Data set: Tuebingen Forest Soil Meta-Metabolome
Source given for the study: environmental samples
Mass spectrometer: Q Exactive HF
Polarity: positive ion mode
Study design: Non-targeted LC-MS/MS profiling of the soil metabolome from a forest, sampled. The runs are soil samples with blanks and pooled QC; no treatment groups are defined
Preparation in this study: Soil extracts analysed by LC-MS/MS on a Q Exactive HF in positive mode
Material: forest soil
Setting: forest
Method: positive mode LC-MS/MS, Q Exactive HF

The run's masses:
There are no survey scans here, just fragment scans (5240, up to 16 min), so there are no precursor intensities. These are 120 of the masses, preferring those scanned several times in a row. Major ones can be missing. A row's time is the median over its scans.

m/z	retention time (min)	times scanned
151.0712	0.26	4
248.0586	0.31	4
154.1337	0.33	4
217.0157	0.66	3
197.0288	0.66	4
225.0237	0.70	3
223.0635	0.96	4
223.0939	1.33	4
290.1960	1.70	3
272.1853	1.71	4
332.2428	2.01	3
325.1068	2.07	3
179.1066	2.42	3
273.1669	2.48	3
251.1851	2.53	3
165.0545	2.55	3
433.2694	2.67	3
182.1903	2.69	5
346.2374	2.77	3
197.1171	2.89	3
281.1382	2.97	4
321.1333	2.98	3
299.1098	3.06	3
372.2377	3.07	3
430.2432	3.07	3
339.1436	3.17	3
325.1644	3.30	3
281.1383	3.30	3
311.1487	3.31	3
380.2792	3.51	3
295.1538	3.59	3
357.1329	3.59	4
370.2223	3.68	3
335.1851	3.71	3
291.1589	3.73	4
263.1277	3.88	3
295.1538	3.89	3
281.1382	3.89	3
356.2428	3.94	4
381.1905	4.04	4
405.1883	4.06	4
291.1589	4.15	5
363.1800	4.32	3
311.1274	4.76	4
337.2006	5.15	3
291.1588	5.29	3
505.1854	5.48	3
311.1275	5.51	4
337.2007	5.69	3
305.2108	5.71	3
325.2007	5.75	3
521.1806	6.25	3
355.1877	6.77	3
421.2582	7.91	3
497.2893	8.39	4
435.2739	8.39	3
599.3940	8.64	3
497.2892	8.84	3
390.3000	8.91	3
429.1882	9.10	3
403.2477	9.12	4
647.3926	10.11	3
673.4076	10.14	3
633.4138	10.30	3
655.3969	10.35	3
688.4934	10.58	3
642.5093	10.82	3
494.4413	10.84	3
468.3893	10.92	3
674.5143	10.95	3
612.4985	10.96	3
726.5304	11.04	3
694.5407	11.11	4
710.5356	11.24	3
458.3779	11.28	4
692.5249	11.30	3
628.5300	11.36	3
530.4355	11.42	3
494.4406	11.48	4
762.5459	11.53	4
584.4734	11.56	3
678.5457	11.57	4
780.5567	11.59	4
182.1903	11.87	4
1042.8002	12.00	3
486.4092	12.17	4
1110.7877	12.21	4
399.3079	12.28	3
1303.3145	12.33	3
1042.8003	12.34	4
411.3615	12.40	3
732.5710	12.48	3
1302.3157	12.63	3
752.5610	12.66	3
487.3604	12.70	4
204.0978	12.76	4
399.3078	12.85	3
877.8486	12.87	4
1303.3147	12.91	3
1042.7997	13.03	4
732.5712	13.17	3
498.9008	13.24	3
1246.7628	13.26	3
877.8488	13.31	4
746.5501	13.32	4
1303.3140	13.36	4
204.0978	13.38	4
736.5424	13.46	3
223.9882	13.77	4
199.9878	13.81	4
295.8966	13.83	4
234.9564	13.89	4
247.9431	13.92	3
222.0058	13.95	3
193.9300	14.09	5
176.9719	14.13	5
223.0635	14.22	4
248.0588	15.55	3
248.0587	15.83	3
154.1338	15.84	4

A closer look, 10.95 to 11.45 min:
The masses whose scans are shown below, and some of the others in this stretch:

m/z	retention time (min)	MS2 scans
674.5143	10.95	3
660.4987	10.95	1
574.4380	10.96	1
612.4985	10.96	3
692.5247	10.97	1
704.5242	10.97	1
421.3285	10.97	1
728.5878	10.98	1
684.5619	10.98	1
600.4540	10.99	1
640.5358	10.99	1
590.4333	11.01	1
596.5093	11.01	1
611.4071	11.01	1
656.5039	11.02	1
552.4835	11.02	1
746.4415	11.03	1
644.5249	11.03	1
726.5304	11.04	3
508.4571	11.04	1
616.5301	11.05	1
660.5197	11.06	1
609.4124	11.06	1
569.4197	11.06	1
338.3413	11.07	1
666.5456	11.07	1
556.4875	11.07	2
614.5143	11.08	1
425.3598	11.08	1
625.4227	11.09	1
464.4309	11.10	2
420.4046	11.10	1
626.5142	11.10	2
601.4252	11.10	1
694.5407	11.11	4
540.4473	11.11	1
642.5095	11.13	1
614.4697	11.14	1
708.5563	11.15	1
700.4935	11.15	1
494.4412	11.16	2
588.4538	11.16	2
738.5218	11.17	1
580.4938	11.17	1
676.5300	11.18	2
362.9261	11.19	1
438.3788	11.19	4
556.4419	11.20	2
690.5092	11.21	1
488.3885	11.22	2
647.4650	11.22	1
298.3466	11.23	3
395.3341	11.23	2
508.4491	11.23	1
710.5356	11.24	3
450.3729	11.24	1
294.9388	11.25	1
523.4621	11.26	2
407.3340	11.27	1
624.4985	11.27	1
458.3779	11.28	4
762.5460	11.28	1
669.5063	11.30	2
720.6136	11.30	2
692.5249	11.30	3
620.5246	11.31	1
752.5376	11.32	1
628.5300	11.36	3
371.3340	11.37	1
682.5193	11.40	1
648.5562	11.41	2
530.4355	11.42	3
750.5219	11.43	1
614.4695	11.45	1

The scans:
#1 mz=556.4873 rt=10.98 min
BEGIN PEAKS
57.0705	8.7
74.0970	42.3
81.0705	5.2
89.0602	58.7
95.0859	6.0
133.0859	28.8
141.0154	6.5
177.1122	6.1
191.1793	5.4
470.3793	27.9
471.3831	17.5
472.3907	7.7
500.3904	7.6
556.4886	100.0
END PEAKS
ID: By mass alone: 95.0859 C7H11+, 89.0602 C4H9O2+.

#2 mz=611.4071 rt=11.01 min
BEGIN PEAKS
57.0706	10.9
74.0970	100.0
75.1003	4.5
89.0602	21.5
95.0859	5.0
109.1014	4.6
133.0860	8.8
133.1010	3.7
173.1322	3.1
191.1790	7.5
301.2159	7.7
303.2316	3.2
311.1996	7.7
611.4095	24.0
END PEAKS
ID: By mass alone: 95.0859 C7H11+, 89.0602 C4H9O2+.

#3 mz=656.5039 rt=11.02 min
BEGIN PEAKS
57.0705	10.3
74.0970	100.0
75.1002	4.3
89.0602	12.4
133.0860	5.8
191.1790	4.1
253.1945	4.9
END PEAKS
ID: By mass alone: 89.0602 C4H9O2+.

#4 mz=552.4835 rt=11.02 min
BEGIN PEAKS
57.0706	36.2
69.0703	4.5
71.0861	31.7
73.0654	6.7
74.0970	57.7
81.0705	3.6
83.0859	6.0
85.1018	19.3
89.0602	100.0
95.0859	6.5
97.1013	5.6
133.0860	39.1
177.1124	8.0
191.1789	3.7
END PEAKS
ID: Fragments: 85.1018 C6H13+, 71.0861 C5H11+, 57.0706 C4H9+. Ion formula C30H66NO7+; adduct and structure open. Confidence 0.95. Likely class: Organooxygen compounds.

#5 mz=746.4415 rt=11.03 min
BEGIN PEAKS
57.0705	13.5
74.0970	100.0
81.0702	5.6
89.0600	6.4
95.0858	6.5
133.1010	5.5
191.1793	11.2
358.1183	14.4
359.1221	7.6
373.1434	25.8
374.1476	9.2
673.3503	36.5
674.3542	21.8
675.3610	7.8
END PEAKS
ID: By mass alone: 95.0858 C7H11+, 89.0600 C4H9O2+, 81.0702 C6H9+, 74.0970 C4H12N+.

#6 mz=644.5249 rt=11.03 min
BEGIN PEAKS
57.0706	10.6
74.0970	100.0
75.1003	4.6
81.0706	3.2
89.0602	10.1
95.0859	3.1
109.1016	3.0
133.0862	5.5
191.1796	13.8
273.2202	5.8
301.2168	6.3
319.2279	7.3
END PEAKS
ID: Ion formula C40H70NO5+; adduct and structure open. Confidence 0.96.

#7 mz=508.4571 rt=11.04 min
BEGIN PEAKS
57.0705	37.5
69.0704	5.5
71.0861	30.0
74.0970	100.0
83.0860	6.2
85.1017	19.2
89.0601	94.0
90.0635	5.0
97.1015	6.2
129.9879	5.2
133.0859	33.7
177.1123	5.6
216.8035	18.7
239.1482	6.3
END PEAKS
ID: Fragment formulas: 239.1482 C10H23O6+, 97.1015 C7H13+, 85.1017 C6H13+, 83.0860 C6H11+, 71.0861 C5H11+, 57.0705 C4H9+. Ion formula C28H62NO6+; adduct and structure open. Confidence 0.97. Likely class: Organooxygen compounds.

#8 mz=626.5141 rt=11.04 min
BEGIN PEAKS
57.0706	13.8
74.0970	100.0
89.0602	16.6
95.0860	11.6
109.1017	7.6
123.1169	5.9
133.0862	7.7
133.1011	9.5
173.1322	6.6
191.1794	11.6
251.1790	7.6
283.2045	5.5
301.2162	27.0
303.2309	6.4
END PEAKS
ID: Fragment formulas: 301.2162 C20H29O2+, 251.1790 C19H23+, 191.1794 C14H23+, 109.1017 C8H13+, 95.0860 C7H11+, 57.0706 C4H9+. Ion formula C40H68NO4+; adduct and structure open. Confidence 0.96.

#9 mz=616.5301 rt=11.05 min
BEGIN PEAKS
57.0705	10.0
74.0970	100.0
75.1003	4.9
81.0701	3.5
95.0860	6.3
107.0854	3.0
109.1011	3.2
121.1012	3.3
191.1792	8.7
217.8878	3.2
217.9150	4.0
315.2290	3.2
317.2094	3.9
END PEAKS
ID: Candidate ion formulas, none certain: C39H70NO4+ 0.77. If C39H70NO4+: peaks explained: 191.1792 C14H23+, 95.0860 C7H11+, 57.0705 C4H9+.

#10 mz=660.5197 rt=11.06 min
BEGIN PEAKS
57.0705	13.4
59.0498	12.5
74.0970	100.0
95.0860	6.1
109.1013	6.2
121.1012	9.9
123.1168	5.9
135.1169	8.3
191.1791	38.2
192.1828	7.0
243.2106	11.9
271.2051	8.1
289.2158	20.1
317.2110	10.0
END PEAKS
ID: Ion formula C40H70NO6+; adduct and structure open. This ion alone may not settle the call. Confidence 0.92.

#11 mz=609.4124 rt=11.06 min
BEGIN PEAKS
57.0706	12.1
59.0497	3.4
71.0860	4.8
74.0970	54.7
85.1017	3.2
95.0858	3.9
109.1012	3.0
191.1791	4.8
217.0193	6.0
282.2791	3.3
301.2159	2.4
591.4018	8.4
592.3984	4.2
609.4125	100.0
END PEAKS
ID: Mass differences fit H2O to 591.4018. Ion formula probably C36H58NaO6+. This ion alone may not settle the call.

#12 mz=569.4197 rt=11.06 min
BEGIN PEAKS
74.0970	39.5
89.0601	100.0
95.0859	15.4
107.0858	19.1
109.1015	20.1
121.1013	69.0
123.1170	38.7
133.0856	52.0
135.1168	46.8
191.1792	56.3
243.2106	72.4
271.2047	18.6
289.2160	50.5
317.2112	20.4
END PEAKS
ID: Fragments: 289.2160 C19H29O2+, 243.2106 C18H27+, 191.1792 C14H23+. Ion C36H57O5+, likely [M+H]+ of C36H56O5; structure open. Confidence 0.98.

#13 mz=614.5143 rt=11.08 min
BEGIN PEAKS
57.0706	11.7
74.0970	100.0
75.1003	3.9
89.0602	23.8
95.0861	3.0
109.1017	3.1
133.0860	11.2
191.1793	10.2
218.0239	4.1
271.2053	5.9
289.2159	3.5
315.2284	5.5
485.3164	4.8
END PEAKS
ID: Peaks explained: 271.2053 C19H27O+, 191.1793 C14H23+, 57.0706 C4H9+. Ion formula C39H68NO4+; adduct and structure open. Confidence 0.99.

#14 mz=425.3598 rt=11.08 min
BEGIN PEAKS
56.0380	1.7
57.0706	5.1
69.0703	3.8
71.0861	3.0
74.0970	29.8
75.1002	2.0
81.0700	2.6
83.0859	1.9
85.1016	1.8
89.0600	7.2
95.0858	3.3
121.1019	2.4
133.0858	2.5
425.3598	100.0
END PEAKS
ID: Ion formula C24H50NaO4+; adduct and structure open. This ion alone may not settle the call.

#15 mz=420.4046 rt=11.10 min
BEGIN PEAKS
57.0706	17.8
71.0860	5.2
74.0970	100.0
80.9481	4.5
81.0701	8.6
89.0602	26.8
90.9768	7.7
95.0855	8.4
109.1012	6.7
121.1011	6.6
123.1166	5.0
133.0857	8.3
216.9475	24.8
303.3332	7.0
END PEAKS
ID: Ion formula C24H54NO4+; adduct and structure open. Confidence 0.96. Likely class: Organooxygen compounds. This scan alone may not settle the call.

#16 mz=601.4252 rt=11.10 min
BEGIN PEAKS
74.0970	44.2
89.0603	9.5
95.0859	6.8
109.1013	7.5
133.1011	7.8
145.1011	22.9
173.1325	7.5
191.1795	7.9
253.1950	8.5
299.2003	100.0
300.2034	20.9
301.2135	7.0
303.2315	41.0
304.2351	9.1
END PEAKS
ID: Ion formula probably C40H57O4+. Confidence 0.60.

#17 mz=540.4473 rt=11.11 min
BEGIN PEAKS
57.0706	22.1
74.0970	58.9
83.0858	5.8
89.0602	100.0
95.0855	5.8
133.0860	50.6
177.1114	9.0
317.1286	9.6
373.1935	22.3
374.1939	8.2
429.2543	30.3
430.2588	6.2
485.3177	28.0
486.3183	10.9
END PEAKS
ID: Fragments: 95.0855 C7H11+, 83.0858 C6H11+, 57.0706 C4H9+. Ion formula C28H62NO8+; adduct and structure open. Confidence 0.94. Likely class: Organooxygen compounds.

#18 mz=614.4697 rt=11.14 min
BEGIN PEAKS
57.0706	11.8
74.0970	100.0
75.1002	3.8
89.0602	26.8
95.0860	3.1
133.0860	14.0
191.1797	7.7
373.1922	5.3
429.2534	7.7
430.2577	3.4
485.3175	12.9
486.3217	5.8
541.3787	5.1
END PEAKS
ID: By mass alone: 89.0602 C4H9O2+.

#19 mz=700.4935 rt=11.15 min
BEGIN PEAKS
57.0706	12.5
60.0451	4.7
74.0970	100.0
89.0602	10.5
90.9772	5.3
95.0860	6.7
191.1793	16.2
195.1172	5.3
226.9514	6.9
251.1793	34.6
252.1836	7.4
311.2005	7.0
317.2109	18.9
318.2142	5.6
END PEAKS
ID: By mass alone: 95.0860 C7H11+, 89.0602 C4H9O2+.

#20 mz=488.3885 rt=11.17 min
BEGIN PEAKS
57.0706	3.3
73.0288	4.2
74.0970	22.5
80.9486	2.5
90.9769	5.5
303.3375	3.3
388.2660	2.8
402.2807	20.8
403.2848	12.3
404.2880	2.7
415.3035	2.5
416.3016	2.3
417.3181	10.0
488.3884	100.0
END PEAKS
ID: By mass alone: 73.0288 C3H5O2+.

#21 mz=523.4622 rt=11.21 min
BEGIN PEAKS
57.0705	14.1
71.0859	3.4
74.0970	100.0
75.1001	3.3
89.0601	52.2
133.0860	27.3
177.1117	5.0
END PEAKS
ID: By mass alone: 89.0601 C4H9O2+, 74.0970 C4H12N+.

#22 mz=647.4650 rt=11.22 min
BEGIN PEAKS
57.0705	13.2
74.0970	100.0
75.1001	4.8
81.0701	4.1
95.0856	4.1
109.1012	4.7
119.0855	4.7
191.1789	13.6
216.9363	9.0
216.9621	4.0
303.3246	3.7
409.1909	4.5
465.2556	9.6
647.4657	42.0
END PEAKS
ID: Ion formula C40H64NaO5+; adduct and structure open. This ion alone may not settle the call. Much of the strong signal is not assigned to this ion.

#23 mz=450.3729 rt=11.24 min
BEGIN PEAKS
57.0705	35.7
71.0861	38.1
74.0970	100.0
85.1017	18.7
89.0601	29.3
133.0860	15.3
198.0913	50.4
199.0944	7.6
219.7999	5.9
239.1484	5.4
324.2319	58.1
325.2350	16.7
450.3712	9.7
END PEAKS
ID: By mass alone: 89.0601 C4H9O2+, 85.1017 C6H13+.

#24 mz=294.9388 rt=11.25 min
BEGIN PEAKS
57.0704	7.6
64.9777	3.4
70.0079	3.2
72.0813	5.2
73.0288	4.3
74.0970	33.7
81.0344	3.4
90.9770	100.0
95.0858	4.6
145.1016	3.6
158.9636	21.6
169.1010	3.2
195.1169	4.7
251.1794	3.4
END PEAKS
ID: Likely salt cluster ion. Confidence 0.80.

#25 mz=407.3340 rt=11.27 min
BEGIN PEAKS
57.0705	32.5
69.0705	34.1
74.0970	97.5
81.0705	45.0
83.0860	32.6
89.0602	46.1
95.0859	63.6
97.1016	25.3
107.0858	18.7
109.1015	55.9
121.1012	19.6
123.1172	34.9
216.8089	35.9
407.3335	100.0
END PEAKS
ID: Assigned product ions: 109.1015 C8H13+, 95.0859 C7H11+, 81.0705 C6H9+. Ion C26H47OS+, likely [M+H]+ of C26H46OS; structure open. Confidence 0.75.

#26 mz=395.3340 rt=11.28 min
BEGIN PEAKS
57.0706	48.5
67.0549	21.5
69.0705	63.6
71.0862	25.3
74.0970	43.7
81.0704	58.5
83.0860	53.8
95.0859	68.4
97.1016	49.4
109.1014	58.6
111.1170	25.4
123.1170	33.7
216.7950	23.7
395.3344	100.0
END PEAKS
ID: By mass alone: 109.1014 C8H13+, 97.1016 C7H13+, 95.0859 C7H11+, 83.0860 C6H11+, 81.0704 C6H9+.

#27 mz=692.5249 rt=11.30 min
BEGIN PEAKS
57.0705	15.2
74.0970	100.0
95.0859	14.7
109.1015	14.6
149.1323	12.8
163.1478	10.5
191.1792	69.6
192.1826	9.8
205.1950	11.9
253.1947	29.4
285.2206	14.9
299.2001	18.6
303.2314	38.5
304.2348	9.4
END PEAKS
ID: Assigned ions: 303.2314 C20H31O2+, 191.1792 C14H23+. Ion formula probably C44H70NO5+. Confidence 0.67.

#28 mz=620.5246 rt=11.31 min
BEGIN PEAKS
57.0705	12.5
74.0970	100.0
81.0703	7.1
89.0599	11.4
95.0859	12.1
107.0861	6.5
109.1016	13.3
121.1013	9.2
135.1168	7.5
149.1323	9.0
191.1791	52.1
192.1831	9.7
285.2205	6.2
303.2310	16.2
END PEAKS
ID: Assigned product ions: 191.1791 C14H23+, 149.1323 C11H17+, 109.1016 C8H13+, 95.0859 C7H11+, 81.0703 C6H9+, 57.0705 C4H9+. Ion formula probably C38H70NO5+. Confidence 0.77.

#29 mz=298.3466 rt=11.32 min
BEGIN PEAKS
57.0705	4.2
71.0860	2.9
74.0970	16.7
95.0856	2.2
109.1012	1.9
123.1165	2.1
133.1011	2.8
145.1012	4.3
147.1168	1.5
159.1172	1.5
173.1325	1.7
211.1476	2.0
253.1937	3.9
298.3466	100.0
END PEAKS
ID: Fragment formulas: 74.0970 C4H12N+, 71.0860 C5H11+, 57.0705 C4H9+. Ion formula C20H44N+; adduct and structure open. Confidence 0.96. Likely class: Organonitrogen compounds.

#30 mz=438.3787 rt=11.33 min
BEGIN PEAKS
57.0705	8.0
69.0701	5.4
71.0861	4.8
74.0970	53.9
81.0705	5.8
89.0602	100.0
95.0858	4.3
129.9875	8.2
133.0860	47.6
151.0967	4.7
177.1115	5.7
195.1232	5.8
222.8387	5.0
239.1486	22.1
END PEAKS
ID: Assigned product ions: 239.1486 C10H23O6+, 57.0705 C4H9+. Ion formula C23H52NO6+; adduct and structure open. Confidence 0.97. Likely class: Organooxygen compounds.

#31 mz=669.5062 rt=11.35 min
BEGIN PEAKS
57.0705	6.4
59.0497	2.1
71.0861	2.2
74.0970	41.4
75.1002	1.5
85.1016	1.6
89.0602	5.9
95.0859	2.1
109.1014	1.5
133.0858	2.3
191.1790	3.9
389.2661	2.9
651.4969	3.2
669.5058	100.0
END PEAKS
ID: Ion formula probably C40H70NaO6+. This ion alone may not settle the call.

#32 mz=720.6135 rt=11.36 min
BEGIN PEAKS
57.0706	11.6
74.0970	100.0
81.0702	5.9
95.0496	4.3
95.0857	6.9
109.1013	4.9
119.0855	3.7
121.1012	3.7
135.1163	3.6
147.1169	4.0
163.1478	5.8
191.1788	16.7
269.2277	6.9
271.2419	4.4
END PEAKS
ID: Ion formula probably C44H82NO6+. This ion alone may not settle the call. Confidence 0.69.

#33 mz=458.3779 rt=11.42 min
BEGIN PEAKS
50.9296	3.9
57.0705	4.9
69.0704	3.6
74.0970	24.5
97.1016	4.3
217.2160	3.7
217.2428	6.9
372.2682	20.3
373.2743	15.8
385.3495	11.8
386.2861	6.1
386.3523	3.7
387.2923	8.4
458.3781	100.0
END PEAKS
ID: By mass alone: 97.1016 C7H13+, 74.0970 C4H12N+, 69.0704 C5H9+.

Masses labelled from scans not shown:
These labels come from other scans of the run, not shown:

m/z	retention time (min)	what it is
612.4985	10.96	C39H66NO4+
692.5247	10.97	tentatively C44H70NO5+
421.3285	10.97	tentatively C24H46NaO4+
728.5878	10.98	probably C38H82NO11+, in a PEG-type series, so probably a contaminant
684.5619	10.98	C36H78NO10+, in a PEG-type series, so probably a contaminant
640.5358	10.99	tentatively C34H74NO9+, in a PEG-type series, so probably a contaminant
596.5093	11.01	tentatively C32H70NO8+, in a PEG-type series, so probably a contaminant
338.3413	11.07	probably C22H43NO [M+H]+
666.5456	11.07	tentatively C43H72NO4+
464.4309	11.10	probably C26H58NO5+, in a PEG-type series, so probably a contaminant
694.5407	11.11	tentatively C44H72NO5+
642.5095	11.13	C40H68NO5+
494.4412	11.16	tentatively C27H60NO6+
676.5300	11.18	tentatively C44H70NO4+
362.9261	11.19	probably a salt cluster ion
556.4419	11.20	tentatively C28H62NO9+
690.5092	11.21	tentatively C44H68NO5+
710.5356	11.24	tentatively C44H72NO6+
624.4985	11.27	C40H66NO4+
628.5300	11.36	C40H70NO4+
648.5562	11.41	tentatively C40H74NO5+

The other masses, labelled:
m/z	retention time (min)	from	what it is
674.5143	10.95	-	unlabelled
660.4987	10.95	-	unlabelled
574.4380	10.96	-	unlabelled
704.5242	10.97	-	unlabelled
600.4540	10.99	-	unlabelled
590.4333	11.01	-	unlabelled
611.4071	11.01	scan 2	unlabelled
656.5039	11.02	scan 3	unlabelled
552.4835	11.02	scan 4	C30H66NO7+, in a PEG-type series, so probably a contaminant
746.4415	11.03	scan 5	unlabelled
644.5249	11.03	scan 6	C40H70NO5+
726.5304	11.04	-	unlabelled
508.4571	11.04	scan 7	C28H62NO6+, in a PEG-type series, so probably a contaminant
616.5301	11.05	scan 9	unlabelled
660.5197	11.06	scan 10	probably C40H70NO6+
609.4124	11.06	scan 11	tentatively C36H58NaO6+
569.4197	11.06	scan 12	probably C36H56O5 [M+H]+
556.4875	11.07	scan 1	unlabelled
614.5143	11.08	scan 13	C39H68NO4+
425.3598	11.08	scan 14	probably C24H50NaO4+
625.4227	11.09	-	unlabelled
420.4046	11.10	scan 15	probably C24H54NO4+, in a PEG-type series, so probably a contaminant
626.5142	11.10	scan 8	C40H68NO4+
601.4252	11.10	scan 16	tentatively C40H57O4+
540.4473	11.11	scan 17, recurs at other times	C28H62NO8+ (perhaps background, or a peak's tail)
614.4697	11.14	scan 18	unlabelled
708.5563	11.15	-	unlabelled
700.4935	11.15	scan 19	unlabelled
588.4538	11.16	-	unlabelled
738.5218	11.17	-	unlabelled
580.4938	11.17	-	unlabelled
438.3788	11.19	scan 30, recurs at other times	C23H52NO6+ (perhaps background, or a peak's tail)
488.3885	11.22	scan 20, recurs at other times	unlabelled (perhaps background, or a peak's tail)
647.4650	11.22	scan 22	probably C40H64NaO5+ (the spectrum may be mixed)
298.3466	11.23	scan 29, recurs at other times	C20H44N+ (perhaps background, or a peak's tail)
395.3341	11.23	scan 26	unlabelled
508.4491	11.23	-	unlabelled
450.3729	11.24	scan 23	unlabelled
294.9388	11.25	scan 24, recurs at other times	probably a salt cluster ion (perhaps background, or a peak's tail)
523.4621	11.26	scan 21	unlabelled
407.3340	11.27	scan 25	probably C26H46OS [M+H]+
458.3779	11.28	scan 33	unlabelled
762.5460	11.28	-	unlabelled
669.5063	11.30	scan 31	tentatively C40H70NaO6+
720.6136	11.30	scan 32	tentatively C44H82NO6+
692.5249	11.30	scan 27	tentatively C44H70NO5+
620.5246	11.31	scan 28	tentatively C38H70NO5+
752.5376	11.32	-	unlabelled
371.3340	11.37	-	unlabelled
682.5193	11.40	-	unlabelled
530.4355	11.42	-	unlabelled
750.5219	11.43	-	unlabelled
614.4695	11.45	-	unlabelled